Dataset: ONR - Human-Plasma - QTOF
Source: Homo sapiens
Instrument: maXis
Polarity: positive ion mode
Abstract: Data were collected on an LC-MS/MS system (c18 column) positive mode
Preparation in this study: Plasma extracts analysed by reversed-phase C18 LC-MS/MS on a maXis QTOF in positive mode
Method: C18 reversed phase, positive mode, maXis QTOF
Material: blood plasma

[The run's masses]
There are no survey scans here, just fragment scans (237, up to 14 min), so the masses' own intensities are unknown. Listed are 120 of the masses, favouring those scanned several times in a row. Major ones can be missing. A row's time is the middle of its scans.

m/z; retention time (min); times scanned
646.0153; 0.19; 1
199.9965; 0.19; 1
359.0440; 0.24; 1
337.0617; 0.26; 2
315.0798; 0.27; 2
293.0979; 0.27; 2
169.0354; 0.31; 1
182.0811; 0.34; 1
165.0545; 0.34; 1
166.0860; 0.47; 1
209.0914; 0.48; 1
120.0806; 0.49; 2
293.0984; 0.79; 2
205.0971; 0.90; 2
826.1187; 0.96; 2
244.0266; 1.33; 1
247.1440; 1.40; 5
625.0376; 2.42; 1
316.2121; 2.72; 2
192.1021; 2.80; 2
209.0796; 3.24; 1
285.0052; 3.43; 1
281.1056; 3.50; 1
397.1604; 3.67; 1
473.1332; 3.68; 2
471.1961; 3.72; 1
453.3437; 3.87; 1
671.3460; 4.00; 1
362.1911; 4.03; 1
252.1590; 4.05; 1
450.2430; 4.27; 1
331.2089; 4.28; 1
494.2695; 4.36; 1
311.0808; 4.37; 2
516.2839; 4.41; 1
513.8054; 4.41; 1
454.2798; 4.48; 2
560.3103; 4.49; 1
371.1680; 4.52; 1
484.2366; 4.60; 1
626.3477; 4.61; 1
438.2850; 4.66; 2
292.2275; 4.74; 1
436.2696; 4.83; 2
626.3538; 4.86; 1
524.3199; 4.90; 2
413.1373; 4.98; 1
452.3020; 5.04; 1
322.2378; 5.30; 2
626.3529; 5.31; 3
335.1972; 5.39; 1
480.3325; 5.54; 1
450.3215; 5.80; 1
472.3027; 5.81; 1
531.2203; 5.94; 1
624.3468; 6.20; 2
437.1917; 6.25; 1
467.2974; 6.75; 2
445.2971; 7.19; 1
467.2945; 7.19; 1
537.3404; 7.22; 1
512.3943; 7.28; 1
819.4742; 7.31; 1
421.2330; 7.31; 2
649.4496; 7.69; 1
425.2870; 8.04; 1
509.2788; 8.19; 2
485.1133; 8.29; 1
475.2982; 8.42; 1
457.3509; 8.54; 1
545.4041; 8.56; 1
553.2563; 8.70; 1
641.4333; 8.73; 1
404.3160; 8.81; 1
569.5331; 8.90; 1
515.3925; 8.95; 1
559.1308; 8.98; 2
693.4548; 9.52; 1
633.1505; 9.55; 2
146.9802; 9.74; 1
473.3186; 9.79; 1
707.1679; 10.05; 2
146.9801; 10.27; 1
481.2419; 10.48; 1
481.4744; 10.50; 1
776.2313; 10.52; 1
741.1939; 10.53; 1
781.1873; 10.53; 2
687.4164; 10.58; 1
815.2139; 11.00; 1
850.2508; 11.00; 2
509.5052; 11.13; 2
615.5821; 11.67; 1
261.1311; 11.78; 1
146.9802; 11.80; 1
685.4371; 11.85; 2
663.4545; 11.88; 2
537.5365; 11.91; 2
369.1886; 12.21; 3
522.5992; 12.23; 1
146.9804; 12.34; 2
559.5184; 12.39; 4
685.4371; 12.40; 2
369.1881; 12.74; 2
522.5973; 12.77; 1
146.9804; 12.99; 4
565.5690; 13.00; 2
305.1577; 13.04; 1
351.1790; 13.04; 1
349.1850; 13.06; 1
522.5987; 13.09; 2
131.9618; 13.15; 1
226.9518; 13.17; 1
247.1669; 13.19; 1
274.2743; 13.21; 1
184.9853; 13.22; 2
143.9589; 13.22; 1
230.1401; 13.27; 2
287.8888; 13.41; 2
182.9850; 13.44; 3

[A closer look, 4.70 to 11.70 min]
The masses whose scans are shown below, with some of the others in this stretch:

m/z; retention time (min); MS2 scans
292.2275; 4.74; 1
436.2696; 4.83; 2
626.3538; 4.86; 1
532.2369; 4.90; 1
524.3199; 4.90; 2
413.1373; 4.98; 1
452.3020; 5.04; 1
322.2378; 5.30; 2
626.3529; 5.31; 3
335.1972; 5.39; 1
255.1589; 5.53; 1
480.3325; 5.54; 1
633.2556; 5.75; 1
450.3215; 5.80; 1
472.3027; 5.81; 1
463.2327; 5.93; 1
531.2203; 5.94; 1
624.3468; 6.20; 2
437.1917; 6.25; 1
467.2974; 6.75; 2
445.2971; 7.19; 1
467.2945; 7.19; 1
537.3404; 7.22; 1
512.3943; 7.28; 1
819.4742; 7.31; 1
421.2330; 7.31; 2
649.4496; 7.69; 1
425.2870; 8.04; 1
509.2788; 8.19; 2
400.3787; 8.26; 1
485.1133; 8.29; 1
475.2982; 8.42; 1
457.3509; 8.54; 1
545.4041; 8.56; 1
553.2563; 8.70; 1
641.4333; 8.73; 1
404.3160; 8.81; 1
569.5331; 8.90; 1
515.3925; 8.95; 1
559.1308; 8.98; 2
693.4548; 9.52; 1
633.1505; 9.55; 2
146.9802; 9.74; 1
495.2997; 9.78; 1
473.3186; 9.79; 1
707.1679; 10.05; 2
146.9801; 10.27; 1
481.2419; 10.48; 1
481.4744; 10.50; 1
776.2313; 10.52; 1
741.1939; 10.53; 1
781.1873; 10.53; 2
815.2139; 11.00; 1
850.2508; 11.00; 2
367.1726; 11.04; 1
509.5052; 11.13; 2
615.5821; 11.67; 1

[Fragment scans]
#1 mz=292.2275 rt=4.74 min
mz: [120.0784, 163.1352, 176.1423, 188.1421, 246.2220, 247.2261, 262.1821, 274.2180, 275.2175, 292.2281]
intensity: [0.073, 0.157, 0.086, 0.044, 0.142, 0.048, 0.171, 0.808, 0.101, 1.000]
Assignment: Ion formula C18H30NO2+; adduct and structure open. A better scan would help confirm this.

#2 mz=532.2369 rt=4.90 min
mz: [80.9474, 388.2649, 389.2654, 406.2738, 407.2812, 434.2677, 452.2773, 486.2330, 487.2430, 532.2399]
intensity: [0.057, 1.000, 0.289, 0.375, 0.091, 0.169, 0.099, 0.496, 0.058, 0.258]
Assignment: Ion C28H38NO7S+, likely [M+H]+ of C28H37NO7S; structure open.

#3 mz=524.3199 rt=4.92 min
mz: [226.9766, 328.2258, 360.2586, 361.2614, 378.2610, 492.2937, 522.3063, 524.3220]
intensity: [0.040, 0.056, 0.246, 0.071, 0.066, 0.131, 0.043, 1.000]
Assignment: Ion C28H46NO8+, likely [M+H]+ of C28H45NO8; structure open.

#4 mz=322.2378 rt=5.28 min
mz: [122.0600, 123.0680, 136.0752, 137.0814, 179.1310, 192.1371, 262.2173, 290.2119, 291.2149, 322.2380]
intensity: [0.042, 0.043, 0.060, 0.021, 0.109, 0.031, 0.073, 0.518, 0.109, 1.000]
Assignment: [M+H]+ of C19H31NO3; a weak lead is methyl 12-(5-hydroxy-6-methyl-2-pyridinyl)dodecanoate, COC(=O)CCCCCCCCCCCc1ccc(O)c(C)n1 or something close to it.
Fragment ions:
122.0600 C7H8NO+
136.0752 C8H10NO+ loss of C11H22O2
179.1310 C11H17NO+•
192.1371 C12H18NO+ loss of C7H14O2
262.2173 C17H28NO+ loss of C2H4O2
290.2119 C18H28NO2+ loss of CH4O
322.2380 precursor
Possible structures for C19H31NO3 [M+H]+ (probability):
methyl 12-(5-hydroxy-6-methyl-2-pyridinyl)dodecanoate, COC(=O)CCCCCCCCCCCc1ccc(O)c(C)n1 (27%)
other (73%)

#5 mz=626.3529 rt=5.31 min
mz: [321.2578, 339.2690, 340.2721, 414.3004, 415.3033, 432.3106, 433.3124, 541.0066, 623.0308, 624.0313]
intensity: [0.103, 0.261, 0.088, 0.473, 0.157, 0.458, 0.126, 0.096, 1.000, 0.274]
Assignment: Ion C32H52NO11+, likely [M+H]+ of C32H51NO11; structure open.

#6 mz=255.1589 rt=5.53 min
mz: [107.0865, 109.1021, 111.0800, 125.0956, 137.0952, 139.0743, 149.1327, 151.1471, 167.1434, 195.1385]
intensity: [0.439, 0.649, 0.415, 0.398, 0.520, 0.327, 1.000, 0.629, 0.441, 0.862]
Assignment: Ion C14H23O4+, likely [M+H]+ of C14H22O4; structure open.
Fragment ions:
111.0800 C7H11O+ loss of C7H12O3
125.0956 C8H13O+ loss of C6H10O3
137.0952 C9H13O+ loss of C5H10O3
139.0743 C8H11O2+ loss of C6H12O2
149.1327 C11H17+ loss of C3H6O4
151.1471 C11H19+ loss of C3H4O4
167.1434 C11H19O+ loss of C3H4O3
195.1385 C12H19O2+ loss of C2H4O2

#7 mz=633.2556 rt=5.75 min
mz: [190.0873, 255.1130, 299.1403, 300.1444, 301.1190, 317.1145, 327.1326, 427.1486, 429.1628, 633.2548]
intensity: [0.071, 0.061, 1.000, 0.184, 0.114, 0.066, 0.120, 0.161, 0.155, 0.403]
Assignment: Ion formula probably C33H37N4O9+.
Fragment ions:
255.1130 C15H15N2O2+
299.1403 C20H17N3+•
301.1190 C16H17N2O4+
327.1326 C18H19N2O4+
427.1486 C22H23N2O7+
429.1628 C17H25N4O9+
633.2548 precursor

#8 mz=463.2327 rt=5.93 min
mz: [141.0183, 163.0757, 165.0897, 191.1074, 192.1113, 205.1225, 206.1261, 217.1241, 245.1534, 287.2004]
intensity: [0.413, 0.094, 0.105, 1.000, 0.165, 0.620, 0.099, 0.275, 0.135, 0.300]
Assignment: Precursor loses C6H8O6 to 287.2004. Fragments with one fitting formula: 141.0183 C6H5O4+.

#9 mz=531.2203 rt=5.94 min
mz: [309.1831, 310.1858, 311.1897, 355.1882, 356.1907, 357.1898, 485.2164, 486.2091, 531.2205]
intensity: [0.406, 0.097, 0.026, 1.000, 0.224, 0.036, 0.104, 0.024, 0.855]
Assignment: Ion C26H36NaO10+, likely [M+Na]+ of C26H36O10; structure open.
Fragment ions:
309.1831 C19H26NaO2+
355.1882 C20H28NaO4+ loss of C6H8O6
531.2205 precursor

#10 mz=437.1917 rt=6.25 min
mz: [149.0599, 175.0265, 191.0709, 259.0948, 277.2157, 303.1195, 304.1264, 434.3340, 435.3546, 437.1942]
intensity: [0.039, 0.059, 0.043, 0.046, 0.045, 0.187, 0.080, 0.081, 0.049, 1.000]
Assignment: Ion formula probably C24H30NaO6+. A better scan would help confirm this.

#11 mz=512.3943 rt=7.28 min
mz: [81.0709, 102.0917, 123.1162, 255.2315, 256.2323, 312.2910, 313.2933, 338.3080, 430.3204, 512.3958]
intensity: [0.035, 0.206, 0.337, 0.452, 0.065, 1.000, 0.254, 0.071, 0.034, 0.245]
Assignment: Fragments with one fitting formula: 123.1162 C9H15+, 102.0917 C5H12NO+.

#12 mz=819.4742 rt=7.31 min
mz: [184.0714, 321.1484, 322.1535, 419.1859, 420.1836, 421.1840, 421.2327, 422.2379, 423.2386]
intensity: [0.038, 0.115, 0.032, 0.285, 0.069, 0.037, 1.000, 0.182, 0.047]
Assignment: Ion formula probably C36H78NaO14P2+.
Fragment ions:
321.1484 C21H21O3+

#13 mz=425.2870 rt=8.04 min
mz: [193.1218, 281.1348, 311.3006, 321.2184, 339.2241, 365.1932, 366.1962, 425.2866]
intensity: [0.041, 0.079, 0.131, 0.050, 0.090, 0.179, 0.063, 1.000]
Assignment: Ion formula probably C22H42NaO6+.

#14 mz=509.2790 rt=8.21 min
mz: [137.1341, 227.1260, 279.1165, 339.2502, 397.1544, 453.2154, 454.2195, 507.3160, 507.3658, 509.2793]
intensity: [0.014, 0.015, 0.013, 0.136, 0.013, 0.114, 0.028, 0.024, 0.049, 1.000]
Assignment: Ion formula probably C29H43NaO4P+. Another ion of the same compound would help confirm this.

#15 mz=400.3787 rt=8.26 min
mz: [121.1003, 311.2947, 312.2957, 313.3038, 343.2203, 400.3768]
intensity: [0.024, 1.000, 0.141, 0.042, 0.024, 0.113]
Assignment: [M]+ of C24H50NO3; a weak lead is 2-hydroxyethyl-dimethyl-(2-octadecanoyloxyethyl)azanium, CCCCCCCCCCCCCCCCCC(=O)OCC[N+](C)(C)CCO or something close to it.
Fragment ions:
311.2947 C20H39O2+ loss of C4H11NO
400.3768 precursor

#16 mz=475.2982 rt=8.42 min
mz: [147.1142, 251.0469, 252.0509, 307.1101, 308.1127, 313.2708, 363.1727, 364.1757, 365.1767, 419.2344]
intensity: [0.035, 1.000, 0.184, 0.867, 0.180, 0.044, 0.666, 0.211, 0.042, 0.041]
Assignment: Ion C28H44O4P+, likely [M+H]+ of C28H43O4P; structure open. Class: Organic phosphoric acids and derivatives.
Fragment ions:
251.0469 C12H12O4P+
307.1101 C16H20O4P+ loss of C12H24
363.1727 C20H28O4P+ loss of C8H16
419.2344 C24H36O4P+ loss of C4H8

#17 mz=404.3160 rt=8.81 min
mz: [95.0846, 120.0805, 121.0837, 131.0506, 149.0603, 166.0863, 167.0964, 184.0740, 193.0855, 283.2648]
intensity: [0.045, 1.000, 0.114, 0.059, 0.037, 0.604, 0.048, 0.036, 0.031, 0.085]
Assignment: [M+H]+ of C25H41NO3; probably Phe-C16:0, CCCCCCCCCCCCCCCC(=O)NC(Cc1ccccc1)C(=O)O or a near isomer. Class: Carboxylic acids and derivatives.
Fragment ions:
95.0846 C7H11+
120.0805 C8H10N+
166.0863 C9H12NO2+

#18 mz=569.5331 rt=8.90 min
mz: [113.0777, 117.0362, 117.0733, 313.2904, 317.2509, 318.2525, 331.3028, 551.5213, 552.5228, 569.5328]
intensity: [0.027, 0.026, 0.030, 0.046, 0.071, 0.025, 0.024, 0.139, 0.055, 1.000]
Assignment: Precursor loses H2O to 551.5213.

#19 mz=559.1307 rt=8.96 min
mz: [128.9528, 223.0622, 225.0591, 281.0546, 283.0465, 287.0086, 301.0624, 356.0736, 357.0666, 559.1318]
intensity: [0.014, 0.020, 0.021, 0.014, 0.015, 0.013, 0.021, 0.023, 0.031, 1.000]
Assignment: Reads as siloxane background ion. A better scan would help confirm this.

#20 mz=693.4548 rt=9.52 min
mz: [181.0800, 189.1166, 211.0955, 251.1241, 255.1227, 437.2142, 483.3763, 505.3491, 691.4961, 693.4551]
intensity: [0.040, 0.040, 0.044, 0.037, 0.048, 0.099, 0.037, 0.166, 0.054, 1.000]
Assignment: Ion formula probably C37H66NaO10+.
Fragment ions:
211.0955 C11H15O4+
251.1241 C12H20NaO4+
255.1227 C13H19O5+
437.2142 C21H34NaO8+
505.3491 C28H50NaO6+ loss of C9H16O4
693.4551 precursor

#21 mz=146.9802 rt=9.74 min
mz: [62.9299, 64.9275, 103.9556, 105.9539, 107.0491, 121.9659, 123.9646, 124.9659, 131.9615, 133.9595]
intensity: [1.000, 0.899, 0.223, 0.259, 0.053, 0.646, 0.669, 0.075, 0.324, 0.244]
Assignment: Reads as inorganic or metal-containing ion.

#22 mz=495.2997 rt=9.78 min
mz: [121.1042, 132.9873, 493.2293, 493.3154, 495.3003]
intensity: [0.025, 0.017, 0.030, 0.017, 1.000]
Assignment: Ion formula probably C33H39N2O2+. A better scan would help confirm this.

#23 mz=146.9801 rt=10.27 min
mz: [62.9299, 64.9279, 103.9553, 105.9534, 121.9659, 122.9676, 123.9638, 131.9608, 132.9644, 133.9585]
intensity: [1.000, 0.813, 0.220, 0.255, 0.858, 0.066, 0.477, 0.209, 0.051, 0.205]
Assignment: Reads as inorganic or metal-containing ion.

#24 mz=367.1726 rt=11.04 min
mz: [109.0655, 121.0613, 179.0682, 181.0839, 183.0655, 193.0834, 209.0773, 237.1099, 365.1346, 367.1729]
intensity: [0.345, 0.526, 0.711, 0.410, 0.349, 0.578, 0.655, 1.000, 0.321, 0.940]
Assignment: Ion formula probably C17H28NaO7+.
Fragment ions:
109.0655 C7H9O+
121.0613 C6H10NaO+
179.0682 C8H12NaO3+ loss of C9H16O4
181.0839 C8H14NaO3+ loss of C9H14O4
183.0655 C9H11O4+ loss of C8H17NaO3
193.0834 C9H14NaO3+ loss of C8H14O4
209.0773 C9H14NaO4+ loss of C8H14O3
237.1099 C11H18NaO4+ loss of C6H10O3
367.1729 precursor
Possible structures for C17H28O7 [M+Na]+ (probability):
diethyl 2,4-diacetyl-3-(4-hydroxybutyl)pentanedioate, CCOC(=O)C(C(C)=O)C(CCCCO)C(C(C)=O)C(=O)OCC (16%)
other (84%)

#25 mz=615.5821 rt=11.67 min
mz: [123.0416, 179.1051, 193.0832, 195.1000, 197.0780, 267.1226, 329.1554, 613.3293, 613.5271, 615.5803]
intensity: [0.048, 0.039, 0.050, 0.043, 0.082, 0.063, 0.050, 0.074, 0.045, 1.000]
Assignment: Ion formula C38H76N2NaO2+; adduct and structure open. Another ion of the same compound would help confirm this.

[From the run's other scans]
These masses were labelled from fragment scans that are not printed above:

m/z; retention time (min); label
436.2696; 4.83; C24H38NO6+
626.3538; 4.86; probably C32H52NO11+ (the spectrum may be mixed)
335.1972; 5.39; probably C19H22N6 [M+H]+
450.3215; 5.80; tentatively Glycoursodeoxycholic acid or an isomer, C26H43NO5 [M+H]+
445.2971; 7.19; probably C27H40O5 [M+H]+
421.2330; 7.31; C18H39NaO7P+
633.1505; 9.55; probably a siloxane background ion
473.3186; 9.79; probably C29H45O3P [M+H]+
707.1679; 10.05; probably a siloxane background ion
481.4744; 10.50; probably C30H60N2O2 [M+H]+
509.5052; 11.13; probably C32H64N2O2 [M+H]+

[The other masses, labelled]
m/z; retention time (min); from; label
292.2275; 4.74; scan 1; probably C18H30NO2+
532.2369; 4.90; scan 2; probably C28H37NO7S [M+H]+
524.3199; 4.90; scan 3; probably C28H45NO8 [M+H]+
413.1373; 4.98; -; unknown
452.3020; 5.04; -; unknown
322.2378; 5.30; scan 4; tentatively methyl 12-(5-hydroxy-6-methyl-2-pyridinyl)dodecanoate or an isomer, C19H31NO3 [M+H]+
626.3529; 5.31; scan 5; probably C32H51NO11 [M+H]+
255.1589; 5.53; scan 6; probably C14H22O4 [M+H]+
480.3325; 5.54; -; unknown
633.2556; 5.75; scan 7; tentatively C33H37N4O9+
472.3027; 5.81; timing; probably [M+Na]+ of the molecule that gives 450.3215 (tentatively Glycoursodeoxycholic acid or an isomer)
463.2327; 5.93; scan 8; unknown
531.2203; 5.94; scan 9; probably C26H36O10 [M+Na]+
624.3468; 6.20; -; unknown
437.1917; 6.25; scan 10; tentatively C24H30NaO6+
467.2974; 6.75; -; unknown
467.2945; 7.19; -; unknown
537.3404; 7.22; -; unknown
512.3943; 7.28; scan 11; unknown
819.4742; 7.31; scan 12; tentatively C36H78NaO14P2+
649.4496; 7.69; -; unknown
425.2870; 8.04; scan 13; tentatively C22H42NaO6+
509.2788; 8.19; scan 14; tentatively C29H43NaO4P+
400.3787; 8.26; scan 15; tentatively 2-hydroxyethyl-dimethyl-(2-octadecanoyloxyethyl)azanium or an isomer, C24H50NO3 [M]+, usually a lab contaminant
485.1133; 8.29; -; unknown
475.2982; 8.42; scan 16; probably C28H43O4P [M+H]+
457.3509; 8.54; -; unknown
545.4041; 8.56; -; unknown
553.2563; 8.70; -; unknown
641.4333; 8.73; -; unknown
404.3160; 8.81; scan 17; likely Phe-C16:0 or an isomer, C25H41NO3 [M+H]+
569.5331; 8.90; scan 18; unknown
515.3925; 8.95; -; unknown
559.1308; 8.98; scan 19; probably a siloxane background ion
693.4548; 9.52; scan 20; tentatively C37H66NaO10+
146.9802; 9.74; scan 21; probably an inorganic or metal-containing ion
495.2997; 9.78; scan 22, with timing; tentatively C33H39N2O2+, though it may just be [M+Na]+ of the molecule that gives 473.3186 (C29H45O3P)
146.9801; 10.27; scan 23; probably an inorganic or metal-containing ion
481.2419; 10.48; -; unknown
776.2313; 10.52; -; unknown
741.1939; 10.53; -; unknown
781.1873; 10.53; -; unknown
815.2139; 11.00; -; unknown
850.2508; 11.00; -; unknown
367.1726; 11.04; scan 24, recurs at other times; tentatively C17H28NaO7+ (perhaps background, or a peak's tail)
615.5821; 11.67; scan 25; probably C38H76N2NaO2+

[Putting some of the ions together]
- At 5.80 min, 2 masses probably come from one molecule, tentatively Glycoursodeoxycholic acid or an isomer (C26H43NO5): 450.3215 [M+H]+ and 472.3027 [M+Na]+.